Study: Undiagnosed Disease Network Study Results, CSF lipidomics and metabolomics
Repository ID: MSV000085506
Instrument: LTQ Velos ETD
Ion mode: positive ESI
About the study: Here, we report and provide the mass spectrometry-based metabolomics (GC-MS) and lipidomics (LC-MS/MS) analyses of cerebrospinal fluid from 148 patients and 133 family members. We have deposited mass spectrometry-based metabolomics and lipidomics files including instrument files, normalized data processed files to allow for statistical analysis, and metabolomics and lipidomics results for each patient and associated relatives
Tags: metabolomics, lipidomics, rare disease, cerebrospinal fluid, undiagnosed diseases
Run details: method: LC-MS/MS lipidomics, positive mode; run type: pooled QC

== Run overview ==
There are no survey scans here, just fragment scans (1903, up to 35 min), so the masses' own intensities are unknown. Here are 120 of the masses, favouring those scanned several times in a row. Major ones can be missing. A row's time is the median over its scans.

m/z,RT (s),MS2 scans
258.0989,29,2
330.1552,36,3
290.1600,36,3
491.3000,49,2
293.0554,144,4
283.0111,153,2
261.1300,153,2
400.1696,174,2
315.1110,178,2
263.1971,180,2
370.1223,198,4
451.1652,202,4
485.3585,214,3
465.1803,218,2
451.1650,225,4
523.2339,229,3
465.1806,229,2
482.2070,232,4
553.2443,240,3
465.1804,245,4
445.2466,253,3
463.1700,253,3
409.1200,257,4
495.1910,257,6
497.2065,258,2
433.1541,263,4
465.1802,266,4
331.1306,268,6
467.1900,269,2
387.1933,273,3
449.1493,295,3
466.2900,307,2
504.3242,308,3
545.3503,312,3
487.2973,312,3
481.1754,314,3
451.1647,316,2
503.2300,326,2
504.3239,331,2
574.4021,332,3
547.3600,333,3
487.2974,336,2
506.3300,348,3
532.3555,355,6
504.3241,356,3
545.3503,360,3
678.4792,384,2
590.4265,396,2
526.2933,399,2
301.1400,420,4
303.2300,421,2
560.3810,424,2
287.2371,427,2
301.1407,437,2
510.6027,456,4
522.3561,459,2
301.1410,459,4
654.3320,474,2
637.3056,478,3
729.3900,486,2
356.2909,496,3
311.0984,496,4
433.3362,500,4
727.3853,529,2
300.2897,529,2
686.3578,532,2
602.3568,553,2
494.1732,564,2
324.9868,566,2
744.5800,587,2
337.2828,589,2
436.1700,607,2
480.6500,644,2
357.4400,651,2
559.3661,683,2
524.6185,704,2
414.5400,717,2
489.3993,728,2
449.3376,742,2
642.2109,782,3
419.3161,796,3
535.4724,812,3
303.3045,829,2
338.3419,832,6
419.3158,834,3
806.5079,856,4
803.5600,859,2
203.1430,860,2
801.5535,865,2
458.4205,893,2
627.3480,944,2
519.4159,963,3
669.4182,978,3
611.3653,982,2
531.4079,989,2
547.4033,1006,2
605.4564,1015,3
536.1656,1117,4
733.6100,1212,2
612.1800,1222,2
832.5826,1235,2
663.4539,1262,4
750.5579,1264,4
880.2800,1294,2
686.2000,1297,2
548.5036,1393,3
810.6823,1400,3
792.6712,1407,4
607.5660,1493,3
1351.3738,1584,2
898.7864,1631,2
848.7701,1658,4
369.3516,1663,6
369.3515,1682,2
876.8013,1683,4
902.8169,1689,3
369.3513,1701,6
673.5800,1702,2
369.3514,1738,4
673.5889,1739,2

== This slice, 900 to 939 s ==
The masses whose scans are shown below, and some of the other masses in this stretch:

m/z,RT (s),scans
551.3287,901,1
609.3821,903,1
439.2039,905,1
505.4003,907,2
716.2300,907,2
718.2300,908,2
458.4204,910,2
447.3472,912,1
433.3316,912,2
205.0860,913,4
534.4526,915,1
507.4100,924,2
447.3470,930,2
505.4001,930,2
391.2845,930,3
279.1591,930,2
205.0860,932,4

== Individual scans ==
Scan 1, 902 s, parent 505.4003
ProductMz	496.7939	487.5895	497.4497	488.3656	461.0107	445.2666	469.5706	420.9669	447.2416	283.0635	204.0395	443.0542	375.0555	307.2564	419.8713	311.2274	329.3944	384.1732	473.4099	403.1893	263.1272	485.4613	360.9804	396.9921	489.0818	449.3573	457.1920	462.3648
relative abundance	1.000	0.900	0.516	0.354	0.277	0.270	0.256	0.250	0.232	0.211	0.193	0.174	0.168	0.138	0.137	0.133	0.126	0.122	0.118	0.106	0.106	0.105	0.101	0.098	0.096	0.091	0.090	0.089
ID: Ion formula probably C30H53N2O4+. This scan alone may not settle the call. Much of the strong signal is not assigned to this ion.

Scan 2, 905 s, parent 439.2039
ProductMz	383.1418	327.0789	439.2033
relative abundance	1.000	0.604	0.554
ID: Ion C26H32O4P+, likely [M+H]+ of C26H31O4P; structure open.
Peak assignments: 327.0789: C18H16O4P+ | 383.1418: C22H24O4P+ | 439.2033: C26H32O4P+ precursor

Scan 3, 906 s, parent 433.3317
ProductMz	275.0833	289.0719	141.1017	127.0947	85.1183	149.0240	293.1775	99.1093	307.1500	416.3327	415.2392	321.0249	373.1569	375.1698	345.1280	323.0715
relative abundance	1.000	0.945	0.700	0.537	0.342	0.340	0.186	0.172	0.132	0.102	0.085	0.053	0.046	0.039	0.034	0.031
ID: Ion formula probably C27H45O4+. This scan alone may not settle the call. Much of the strong signal is not assigned to this ion.

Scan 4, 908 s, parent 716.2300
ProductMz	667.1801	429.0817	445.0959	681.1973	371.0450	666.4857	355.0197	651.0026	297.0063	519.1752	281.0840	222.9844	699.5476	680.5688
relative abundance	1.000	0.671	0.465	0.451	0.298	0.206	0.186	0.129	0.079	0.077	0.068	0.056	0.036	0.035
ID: Likely siloxane background ion. This scan alone may not settle the call.

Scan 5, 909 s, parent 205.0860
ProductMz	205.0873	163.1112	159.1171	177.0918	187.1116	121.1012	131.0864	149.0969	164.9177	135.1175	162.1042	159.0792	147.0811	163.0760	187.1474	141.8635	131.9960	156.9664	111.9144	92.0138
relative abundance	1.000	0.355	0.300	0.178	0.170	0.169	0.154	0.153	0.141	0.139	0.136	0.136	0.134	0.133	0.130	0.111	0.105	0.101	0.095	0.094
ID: Ion formula probably C12H13O3+.

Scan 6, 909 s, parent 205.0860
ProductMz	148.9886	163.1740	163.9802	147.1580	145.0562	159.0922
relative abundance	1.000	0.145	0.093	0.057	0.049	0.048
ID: Ion formula probably C12H13O3+. Much of the strong signal is not assigned to this ion.

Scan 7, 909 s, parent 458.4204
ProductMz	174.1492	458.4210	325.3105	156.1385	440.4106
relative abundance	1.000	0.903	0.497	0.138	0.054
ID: Composition C27H56NO4+; not identified further. Likely class: Fatty Acyls.
Peak assignments: 156.1385: C9H18NO+ | 174.1492: C9H20NO2+ | 325.3105: C21H41O2+ | 440.4106: C27H54NO3+ | 458.4210: C27H56NO4+ precursor

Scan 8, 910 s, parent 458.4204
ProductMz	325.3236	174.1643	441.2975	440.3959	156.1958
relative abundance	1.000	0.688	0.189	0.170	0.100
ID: Composition C27H56NO4+; not identified further. This scan alone may not settle the call.

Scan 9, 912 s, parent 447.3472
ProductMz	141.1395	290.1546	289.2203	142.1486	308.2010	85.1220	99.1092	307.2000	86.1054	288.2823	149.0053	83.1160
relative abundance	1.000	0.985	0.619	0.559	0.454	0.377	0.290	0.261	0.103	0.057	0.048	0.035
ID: Composition C28H47O4+; not identified further. This scan alone may not settle the call. Much of the strong signal is not assigned to this ion.

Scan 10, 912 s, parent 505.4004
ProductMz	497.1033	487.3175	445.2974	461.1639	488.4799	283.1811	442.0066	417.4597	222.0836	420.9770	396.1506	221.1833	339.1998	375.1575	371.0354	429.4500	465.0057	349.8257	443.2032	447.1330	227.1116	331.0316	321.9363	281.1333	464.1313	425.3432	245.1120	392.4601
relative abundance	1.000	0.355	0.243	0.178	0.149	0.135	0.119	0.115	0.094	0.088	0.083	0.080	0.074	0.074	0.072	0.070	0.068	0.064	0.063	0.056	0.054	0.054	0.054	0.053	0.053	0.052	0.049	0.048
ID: Ion formula probably C30H53N2O4+. This scan alone may not settle the call. Much of the strong signal is not assigned to this ion.

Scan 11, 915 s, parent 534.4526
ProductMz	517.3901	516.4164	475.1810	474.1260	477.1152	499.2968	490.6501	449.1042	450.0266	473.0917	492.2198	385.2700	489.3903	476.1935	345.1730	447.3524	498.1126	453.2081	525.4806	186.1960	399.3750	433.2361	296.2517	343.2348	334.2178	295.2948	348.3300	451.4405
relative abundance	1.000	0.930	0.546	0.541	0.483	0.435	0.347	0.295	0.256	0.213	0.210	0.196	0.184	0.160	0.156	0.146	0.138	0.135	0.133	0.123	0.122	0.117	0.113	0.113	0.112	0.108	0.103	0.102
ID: Ion formula probably C33H60NO4+. This scan alone may not settle the call.

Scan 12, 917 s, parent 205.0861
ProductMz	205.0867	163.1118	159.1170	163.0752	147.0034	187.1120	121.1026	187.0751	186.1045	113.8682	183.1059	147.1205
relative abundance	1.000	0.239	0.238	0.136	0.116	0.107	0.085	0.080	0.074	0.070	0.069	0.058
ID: Ion formula probably C12H13O3+.

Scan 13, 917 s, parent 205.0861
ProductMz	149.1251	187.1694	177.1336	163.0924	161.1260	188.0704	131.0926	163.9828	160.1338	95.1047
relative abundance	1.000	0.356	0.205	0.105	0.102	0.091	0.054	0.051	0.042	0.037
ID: Composition C12H13O3+; not identified further. This scan alone may not settle the call. Much of the strong signal is not assigned to this ion.

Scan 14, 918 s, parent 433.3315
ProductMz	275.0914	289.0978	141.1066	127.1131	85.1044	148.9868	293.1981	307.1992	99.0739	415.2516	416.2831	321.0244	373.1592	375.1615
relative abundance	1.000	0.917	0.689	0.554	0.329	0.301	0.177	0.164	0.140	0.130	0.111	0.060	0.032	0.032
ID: Ion formula probably C27H45O4+. This scan alone may not settle the call. Much of the strong signal is not assigned to this ion.

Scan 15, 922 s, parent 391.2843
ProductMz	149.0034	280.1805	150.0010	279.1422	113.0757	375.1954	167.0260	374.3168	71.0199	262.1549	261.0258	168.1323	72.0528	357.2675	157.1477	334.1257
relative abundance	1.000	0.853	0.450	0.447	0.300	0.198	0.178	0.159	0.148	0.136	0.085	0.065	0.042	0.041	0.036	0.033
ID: Ion formula probably C24H39O4+. This scan alone may not settle the call. Much of the strong signal is not assigned to this ion.

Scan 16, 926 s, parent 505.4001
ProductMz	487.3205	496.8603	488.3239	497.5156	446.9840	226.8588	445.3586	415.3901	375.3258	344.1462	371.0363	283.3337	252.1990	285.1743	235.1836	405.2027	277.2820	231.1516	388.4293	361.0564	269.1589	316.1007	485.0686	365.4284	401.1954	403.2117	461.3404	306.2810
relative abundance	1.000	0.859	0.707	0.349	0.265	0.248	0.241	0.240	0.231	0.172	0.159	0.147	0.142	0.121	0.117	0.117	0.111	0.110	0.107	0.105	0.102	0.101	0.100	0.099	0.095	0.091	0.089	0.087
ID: Ion formula probably C30H53N2O4+. This scan alone may not settle the call. Much of the strong signal is not assigned to this ion.

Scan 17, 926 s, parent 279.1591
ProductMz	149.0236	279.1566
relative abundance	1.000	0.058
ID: Ion C16H23O4+, likely [M+H]+ of C16H22O4; structure open. Likely class: Benzene and substituted derivatives.
Peak assignments: 149.0236: C8H5O3+ | 279.1566: C16H23O4+ precursor
Chance of each structure for C16H22O4 [M+H]+: Dibutyl phthalate, CCCCOC(=O)c1ccccc1C(=O)OCCCC, p=0.30 | Diisobutyl phthalate, CC(C)COC(=O)c1ccccc1C(=O)OCC(C)C, p=0.07 | Octyl hydrogen phthalate, CCCCCCCCOC(=O)c1ccccc1C(=O)O, p=0.06 | other, p=0.57

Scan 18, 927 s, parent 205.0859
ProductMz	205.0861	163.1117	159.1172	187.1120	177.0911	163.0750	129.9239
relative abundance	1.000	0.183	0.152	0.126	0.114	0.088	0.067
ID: Ion formula probably C12H13O3+. This scan alone may not settle the call.

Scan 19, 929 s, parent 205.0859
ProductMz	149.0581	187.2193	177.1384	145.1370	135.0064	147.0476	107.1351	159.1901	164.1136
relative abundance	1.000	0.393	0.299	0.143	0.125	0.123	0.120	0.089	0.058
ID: Ion formula probably C12H13O3+. This scan alone may not settle the call. Much of the strong signal is not assigned to this ion.

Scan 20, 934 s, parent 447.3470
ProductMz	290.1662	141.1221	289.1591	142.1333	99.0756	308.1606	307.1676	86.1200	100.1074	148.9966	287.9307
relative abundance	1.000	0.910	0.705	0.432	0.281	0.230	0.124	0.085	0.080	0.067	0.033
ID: Ion formula probably C28H47O4+. This scan alone may not settle the call. Much of the strong signal is not assigned to this ion.

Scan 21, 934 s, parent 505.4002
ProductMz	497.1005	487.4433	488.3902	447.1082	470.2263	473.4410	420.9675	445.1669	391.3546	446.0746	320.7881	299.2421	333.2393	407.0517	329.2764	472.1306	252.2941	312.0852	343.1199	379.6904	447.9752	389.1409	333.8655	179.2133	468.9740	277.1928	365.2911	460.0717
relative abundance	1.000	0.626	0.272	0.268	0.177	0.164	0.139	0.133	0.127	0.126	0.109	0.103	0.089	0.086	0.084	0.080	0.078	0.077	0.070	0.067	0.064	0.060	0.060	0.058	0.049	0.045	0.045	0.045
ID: Ion formula probably C30H53N2O4+. This scan alone may not settle the call. Much of the strong signal is not assigned to this ion.

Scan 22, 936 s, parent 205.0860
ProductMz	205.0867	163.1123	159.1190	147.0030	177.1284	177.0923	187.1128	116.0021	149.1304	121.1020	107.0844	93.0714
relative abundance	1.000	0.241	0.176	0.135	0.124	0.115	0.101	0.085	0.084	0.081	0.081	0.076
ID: Ion formula probably C12H13O3+. This scan alone may not settle the call.

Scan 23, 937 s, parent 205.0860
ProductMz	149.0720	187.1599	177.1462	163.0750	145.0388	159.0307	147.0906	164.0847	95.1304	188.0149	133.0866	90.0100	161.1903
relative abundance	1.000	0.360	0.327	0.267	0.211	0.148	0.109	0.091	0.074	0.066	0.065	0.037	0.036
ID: Ion formula probably C12H13O3+. This scan alone may not settle the call. Much of the strong signal is not assigned to this ion.

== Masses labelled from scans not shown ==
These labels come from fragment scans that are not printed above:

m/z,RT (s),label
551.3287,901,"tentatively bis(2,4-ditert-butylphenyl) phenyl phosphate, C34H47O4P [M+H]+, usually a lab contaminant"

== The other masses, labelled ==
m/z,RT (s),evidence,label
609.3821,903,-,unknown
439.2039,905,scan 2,probably C26H31O4P [M+H]+
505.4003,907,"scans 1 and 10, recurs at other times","tentatively C30H53N2O4+ (the spectrum may be mixed) (perhaps background, or a peak's tail)"
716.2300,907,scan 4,probably a siloxane background ion
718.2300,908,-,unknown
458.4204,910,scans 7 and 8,C27H56NO4+
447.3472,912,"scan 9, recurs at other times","probably C28H47O4+ (the spectrum may be mixed) (perhaps background, or a peak's tail)"
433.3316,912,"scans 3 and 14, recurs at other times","tentatively C27H45O4+ (the spectrum may be mixed) (perhaps background, or a peak's tail)"
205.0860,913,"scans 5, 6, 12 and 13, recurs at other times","tentatively C12H13O3+ (perhaps background, or a peak's tail)"
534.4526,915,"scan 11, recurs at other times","tentatively C33H60NO4+ (perhaps background, or a peak's tail)"
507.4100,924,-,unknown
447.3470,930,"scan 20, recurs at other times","tentatively C28H47O4+ (the spectrum may be mixed) (perhaps background, or a peak's tail)"
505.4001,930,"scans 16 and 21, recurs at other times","tentatively C30H53N2O4+ (the spectrum may be mixed) (perhaps background, or a peak's tail)"
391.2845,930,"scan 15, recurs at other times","tentatively C24H39O4+ (the spectrum may be mixed) (perhaps background, or a peak's tail)"
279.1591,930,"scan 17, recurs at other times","probably C16H22O4 [M+H]+ (perhaps background, or a peak's tail)"
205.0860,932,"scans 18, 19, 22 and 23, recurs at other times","tentatively C12H13O3+ (perhaps background, or a peak's tail)"